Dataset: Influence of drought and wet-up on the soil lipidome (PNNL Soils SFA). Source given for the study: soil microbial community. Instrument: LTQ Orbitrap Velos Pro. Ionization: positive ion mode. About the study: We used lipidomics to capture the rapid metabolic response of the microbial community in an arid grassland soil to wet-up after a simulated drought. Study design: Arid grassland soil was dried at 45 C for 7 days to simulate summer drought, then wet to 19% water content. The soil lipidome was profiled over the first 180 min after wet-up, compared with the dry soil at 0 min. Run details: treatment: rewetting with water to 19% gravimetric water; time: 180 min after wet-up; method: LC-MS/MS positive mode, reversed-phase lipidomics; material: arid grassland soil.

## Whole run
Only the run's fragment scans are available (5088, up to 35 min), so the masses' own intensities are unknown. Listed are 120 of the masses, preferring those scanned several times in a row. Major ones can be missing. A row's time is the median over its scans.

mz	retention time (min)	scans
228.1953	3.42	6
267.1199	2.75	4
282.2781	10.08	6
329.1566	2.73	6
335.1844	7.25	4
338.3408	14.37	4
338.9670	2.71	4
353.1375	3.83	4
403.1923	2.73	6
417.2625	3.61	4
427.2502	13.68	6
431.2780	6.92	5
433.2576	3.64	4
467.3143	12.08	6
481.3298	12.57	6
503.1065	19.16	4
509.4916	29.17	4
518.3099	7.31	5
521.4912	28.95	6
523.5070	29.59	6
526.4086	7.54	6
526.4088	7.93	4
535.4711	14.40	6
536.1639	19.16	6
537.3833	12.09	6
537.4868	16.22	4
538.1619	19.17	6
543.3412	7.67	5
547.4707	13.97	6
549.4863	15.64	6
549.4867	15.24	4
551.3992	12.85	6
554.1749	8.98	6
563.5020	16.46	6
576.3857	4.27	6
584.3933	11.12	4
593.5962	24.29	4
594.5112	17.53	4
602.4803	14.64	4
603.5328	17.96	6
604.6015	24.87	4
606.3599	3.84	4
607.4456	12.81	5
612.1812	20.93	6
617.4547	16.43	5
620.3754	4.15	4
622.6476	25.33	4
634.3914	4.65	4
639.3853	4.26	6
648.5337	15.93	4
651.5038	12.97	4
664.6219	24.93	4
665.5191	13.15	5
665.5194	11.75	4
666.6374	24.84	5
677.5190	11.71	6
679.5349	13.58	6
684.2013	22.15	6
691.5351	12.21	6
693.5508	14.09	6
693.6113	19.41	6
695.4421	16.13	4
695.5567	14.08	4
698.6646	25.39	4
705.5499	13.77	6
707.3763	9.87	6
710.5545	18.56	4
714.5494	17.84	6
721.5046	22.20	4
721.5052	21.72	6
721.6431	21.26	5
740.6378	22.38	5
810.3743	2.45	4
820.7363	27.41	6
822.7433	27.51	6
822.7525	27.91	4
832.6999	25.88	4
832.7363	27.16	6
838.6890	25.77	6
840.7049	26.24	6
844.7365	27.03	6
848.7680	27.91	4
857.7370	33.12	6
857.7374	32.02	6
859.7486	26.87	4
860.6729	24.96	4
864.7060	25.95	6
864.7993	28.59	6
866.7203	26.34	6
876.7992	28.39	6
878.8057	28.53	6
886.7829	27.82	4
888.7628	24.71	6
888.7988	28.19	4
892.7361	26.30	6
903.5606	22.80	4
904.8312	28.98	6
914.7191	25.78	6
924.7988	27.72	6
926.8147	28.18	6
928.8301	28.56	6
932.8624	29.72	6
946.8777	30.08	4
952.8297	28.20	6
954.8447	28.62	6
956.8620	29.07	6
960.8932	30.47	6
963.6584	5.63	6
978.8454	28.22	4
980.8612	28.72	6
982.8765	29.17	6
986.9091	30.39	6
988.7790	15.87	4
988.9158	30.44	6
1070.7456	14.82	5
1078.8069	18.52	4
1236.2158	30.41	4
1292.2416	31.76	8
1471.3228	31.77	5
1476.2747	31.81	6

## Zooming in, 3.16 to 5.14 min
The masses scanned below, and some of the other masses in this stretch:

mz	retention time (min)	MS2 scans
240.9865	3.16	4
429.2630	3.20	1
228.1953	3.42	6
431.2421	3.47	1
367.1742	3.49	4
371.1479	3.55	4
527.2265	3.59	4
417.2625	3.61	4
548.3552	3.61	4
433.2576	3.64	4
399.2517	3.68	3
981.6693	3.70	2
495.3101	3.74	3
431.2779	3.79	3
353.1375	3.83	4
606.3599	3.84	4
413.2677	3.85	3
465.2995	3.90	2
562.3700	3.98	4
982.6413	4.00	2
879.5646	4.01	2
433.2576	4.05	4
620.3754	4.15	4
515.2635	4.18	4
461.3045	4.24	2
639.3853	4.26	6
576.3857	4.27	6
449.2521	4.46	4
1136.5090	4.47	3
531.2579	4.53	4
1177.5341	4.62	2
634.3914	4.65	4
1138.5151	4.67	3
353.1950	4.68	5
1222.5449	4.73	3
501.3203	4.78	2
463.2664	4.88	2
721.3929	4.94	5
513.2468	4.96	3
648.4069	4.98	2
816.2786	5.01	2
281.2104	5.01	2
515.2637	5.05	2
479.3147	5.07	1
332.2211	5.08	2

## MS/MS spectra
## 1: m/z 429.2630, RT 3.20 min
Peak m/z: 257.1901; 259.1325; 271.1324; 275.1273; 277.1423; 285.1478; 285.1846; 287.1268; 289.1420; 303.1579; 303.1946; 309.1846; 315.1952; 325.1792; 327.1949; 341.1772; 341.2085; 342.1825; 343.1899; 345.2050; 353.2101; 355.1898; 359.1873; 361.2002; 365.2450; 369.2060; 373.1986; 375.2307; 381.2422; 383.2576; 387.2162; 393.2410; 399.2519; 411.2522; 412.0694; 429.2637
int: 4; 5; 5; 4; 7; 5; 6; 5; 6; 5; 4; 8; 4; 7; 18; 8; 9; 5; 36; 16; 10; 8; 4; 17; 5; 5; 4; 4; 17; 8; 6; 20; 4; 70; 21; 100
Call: C26H37O5+; most likely C26H36O5 as [M+H]+. No structure assigned. (p = 0.92)

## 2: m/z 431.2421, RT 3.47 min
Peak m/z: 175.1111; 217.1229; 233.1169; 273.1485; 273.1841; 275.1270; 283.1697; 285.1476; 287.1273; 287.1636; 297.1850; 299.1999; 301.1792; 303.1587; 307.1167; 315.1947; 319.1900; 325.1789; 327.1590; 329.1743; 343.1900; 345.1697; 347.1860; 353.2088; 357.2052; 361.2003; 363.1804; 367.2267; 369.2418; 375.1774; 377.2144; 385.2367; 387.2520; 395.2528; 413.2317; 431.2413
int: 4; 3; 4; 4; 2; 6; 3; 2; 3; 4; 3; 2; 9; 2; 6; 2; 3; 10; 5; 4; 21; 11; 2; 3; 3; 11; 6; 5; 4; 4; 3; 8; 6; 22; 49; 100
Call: Ion formula C25H35O6+; adduct and structure open. (p = 0.97)

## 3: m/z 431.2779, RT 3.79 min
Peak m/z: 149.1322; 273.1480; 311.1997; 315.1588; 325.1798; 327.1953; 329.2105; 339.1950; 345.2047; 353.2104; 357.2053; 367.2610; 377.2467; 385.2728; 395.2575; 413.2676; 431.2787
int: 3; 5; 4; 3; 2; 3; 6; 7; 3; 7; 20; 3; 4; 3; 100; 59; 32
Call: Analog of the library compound (CC1CC2OC3(OC2C(C)(C)O)C1C1(C)CCC24CC25CCC(O)C(C)(C)C5CC=C4C1(C)C3O); mass difference -56.0626, -C4H8. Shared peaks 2, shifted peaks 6. Likely C26H38O5, observed as [M+H]+. The formula is firmer than the structure.

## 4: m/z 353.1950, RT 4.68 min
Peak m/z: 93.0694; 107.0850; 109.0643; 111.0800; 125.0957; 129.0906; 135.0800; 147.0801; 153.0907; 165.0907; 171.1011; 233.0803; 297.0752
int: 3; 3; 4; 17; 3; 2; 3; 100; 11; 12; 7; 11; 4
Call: C19H29O6+; most likely C19H28O6 as [M+H]+. No structure assigned. (p = 0.97)

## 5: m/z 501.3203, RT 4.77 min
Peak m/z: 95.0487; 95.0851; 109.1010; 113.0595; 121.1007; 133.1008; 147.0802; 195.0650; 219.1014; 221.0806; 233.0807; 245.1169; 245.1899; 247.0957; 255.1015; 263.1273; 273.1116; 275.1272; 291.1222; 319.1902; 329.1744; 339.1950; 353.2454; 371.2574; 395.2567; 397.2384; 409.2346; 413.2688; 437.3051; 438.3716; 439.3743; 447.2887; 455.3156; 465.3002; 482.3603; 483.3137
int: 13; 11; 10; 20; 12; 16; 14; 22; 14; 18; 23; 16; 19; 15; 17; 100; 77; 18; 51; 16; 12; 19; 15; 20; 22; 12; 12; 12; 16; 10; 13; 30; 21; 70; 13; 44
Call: Ion formula C30H45O6+; adduct and structure open. (p = 0.99)

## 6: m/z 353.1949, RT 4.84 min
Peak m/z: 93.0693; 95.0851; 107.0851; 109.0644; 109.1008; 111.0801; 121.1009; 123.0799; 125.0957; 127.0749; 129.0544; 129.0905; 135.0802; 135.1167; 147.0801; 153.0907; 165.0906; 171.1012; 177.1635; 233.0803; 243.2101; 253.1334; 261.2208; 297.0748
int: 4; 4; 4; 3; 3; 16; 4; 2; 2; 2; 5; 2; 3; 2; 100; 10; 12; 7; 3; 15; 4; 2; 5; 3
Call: C19H29O6+; most likely C19H28O6 as [M+H]+. No structure assigned. (p = 0.95)

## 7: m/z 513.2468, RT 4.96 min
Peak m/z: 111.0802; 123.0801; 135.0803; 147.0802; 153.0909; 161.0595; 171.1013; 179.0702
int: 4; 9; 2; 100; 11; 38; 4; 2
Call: Best formula C29H36O8 as [M+H]+; not identified further.

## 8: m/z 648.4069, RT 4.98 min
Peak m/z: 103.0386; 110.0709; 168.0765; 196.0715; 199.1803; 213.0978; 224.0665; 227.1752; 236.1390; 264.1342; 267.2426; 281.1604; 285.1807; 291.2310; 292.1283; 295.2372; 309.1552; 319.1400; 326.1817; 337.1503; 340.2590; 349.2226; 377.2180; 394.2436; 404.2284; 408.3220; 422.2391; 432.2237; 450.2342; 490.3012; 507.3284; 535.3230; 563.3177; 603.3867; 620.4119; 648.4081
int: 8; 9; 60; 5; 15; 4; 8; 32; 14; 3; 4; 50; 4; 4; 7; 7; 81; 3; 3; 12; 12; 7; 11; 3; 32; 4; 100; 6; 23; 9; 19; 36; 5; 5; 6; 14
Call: Best ion formula, uncertain: C32H54N7O7+. (p = 0.56)

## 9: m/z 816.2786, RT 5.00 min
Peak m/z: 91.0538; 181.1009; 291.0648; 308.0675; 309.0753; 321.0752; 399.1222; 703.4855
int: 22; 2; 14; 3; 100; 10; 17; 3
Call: Best ion formula, uncertain: C50H42NO10+. (p = 0.67).
Candidates for C50H38O10 [M+NH4]+, with the chance of each:
0.45 O=C(Cc1ccccc1)Oc1c(OC(=O)Cc2ccccc2)c(-c2ccc(O)cc2)c(OC(=O)Cc2ccccc2)c(OC(=O)Cc2ccccc2)c1-c1ccc(O)cc1
0.55 other

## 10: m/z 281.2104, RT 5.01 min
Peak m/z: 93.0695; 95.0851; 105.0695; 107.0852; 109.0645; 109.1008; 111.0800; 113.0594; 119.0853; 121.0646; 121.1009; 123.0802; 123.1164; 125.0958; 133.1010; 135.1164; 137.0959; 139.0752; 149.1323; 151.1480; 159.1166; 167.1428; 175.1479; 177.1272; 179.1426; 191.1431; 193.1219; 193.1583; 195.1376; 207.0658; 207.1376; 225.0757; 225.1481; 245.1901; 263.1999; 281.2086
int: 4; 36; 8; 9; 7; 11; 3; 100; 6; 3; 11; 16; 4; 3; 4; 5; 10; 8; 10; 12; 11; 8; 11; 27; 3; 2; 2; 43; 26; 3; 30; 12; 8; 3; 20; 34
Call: Ion formula C17H29O3+; adduct and structure open. (p = 0.98)

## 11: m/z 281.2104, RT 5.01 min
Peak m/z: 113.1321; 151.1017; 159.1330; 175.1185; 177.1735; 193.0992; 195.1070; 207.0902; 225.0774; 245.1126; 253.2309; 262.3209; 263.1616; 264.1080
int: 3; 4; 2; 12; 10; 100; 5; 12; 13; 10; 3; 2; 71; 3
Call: Ion formula C17H29O3+; adduct and structure open. This scan alone may not settle the call. Much of the strong signal is not assigned to this ion.

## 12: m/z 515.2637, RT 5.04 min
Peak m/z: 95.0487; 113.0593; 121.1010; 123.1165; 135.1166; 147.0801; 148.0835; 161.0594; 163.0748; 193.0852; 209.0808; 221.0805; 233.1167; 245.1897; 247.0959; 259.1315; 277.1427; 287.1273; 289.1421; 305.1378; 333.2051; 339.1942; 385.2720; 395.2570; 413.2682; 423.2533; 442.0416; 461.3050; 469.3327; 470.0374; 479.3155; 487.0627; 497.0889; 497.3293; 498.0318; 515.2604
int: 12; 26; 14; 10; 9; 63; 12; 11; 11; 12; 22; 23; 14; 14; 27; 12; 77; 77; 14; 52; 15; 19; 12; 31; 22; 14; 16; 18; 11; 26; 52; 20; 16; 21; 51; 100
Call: Fragments with one fitting formula: 135.1166 C10H15+, 123.1165 C9H15+, 121.1010 C9H13+, 113.0593 C6H9O2+, 95.0487 C6H7O+.

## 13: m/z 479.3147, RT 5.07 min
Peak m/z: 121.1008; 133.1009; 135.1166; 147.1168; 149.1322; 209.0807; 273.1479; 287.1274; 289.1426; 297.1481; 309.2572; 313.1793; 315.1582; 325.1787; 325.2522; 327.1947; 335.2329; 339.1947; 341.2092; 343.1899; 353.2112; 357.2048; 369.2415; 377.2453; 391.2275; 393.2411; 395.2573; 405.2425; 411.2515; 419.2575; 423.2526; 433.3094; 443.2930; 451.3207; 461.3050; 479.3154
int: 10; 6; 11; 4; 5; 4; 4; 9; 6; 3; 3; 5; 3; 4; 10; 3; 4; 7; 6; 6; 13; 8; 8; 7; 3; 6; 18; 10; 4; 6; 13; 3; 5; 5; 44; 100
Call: Ion formula C31H43O4+; adduct and structure open. This ion alone may not settle the call. (p = 0.93)

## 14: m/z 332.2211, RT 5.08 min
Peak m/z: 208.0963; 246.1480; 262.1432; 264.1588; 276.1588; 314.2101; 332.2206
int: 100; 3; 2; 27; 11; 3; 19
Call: Ion formula C20H30NO3+; adduct and structure open. (p = 0.99)

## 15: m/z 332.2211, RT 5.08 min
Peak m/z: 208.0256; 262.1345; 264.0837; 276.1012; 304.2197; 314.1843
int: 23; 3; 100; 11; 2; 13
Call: Best ion formula, uncertain: C20H30NO3+. Much of the strong signal is not assigned to this ion.

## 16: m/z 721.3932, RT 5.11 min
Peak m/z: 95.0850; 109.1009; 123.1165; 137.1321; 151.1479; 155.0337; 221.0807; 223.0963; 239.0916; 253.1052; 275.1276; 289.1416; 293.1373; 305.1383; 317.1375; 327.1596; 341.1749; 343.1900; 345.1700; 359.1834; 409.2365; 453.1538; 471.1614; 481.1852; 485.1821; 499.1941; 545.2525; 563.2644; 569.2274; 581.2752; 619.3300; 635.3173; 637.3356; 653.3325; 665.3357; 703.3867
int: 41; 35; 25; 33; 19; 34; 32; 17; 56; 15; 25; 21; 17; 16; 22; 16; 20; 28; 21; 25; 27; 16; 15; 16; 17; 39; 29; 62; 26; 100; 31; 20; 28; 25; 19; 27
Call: Best ion formula, uncertain: C43H53N4O6+. This scan alone may not settle the call. (p = 0.74)

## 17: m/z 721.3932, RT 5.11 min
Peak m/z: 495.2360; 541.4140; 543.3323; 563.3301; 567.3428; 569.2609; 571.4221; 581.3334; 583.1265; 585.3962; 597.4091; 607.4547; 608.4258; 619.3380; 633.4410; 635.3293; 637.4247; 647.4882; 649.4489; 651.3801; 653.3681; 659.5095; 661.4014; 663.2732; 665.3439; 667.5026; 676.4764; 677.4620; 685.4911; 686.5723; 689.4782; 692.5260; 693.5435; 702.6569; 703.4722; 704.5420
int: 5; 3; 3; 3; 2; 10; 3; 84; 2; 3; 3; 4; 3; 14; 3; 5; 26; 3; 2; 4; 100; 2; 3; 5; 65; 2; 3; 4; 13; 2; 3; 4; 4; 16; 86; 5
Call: Best ion formula, uncertain: C43H53N4O6+. This scan alone may not settle the call. (p = 0.76)

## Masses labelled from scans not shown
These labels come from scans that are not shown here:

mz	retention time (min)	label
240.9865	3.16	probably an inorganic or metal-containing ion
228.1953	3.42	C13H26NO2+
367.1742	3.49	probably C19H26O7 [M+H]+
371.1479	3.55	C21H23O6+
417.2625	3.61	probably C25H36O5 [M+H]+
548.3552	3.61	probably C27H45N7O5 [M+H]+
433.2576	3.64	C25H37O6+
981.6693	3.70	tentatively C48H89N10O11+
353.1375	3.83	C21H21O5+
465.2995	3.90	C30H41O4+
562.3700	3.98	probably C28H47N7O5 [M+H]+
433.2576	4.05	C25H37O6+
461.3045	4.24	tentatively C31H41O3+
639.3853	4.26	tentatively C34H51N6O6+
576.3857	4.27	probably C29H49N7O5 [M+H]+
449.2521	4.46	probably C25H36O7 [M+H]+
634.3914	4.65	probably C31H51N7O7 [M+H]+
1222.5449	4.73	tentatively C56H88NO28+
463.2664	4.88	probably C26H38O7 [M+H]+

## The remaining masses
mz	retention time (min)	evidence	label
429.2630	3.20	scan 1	probably C26H36O5 [M+H]+
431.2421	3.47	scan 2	C25H35O6+
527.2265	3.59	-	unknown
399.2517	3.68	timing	probably [M+H-H2O]+ of the molecule that gives 417.2625 (C25H36O5)
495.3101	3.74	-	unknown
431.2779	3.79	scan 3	probably C26H38O5 [M+H]+
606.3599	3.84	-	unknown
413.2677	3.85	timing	probably [M+H-H2O]+ of the molecule that gives 431.2779 (C26H38O5)
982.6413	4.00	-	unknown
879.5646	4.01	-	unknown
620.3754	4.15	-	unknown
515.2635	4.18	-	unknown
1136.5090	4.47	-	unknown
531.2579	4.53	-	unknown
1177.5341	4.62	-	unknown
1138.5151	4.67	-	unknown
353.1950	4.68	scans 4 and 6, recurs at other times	probably C19H28O6 [M+H]+ (perhaps background, or a peak's tail)
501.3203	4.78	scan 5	C30H45O6+
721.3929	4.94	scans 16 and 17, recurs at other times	tentatively C43H53N4O6+ (perhaps background, or a peak's tail)
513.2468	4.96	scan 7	probably C29H36O8 [M+H]+
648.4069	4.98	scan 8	tentatively C32H54N7O7+
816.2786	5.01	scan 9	tentatively C50H42NO10+
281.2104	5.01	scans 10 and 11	C17H29O3+
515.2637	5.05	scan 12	unknown
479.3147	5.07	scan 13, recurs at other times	probably C31H43O4+ (perhaps background, or a peak's tail)
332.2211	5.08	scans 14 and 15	C20H30NO3+

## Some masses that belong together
- At 3.61 min, 2 masses probably come from one molecule, C25H36O5: 417.2625 [M+H]+ and 399.2517 [M+H-H2O]+.
- At 3.79 min, 2 masses probably come from one molecule, C26H38O5: 431.2779 [M+H]+ and 413.2677 [M+H-H2O]+.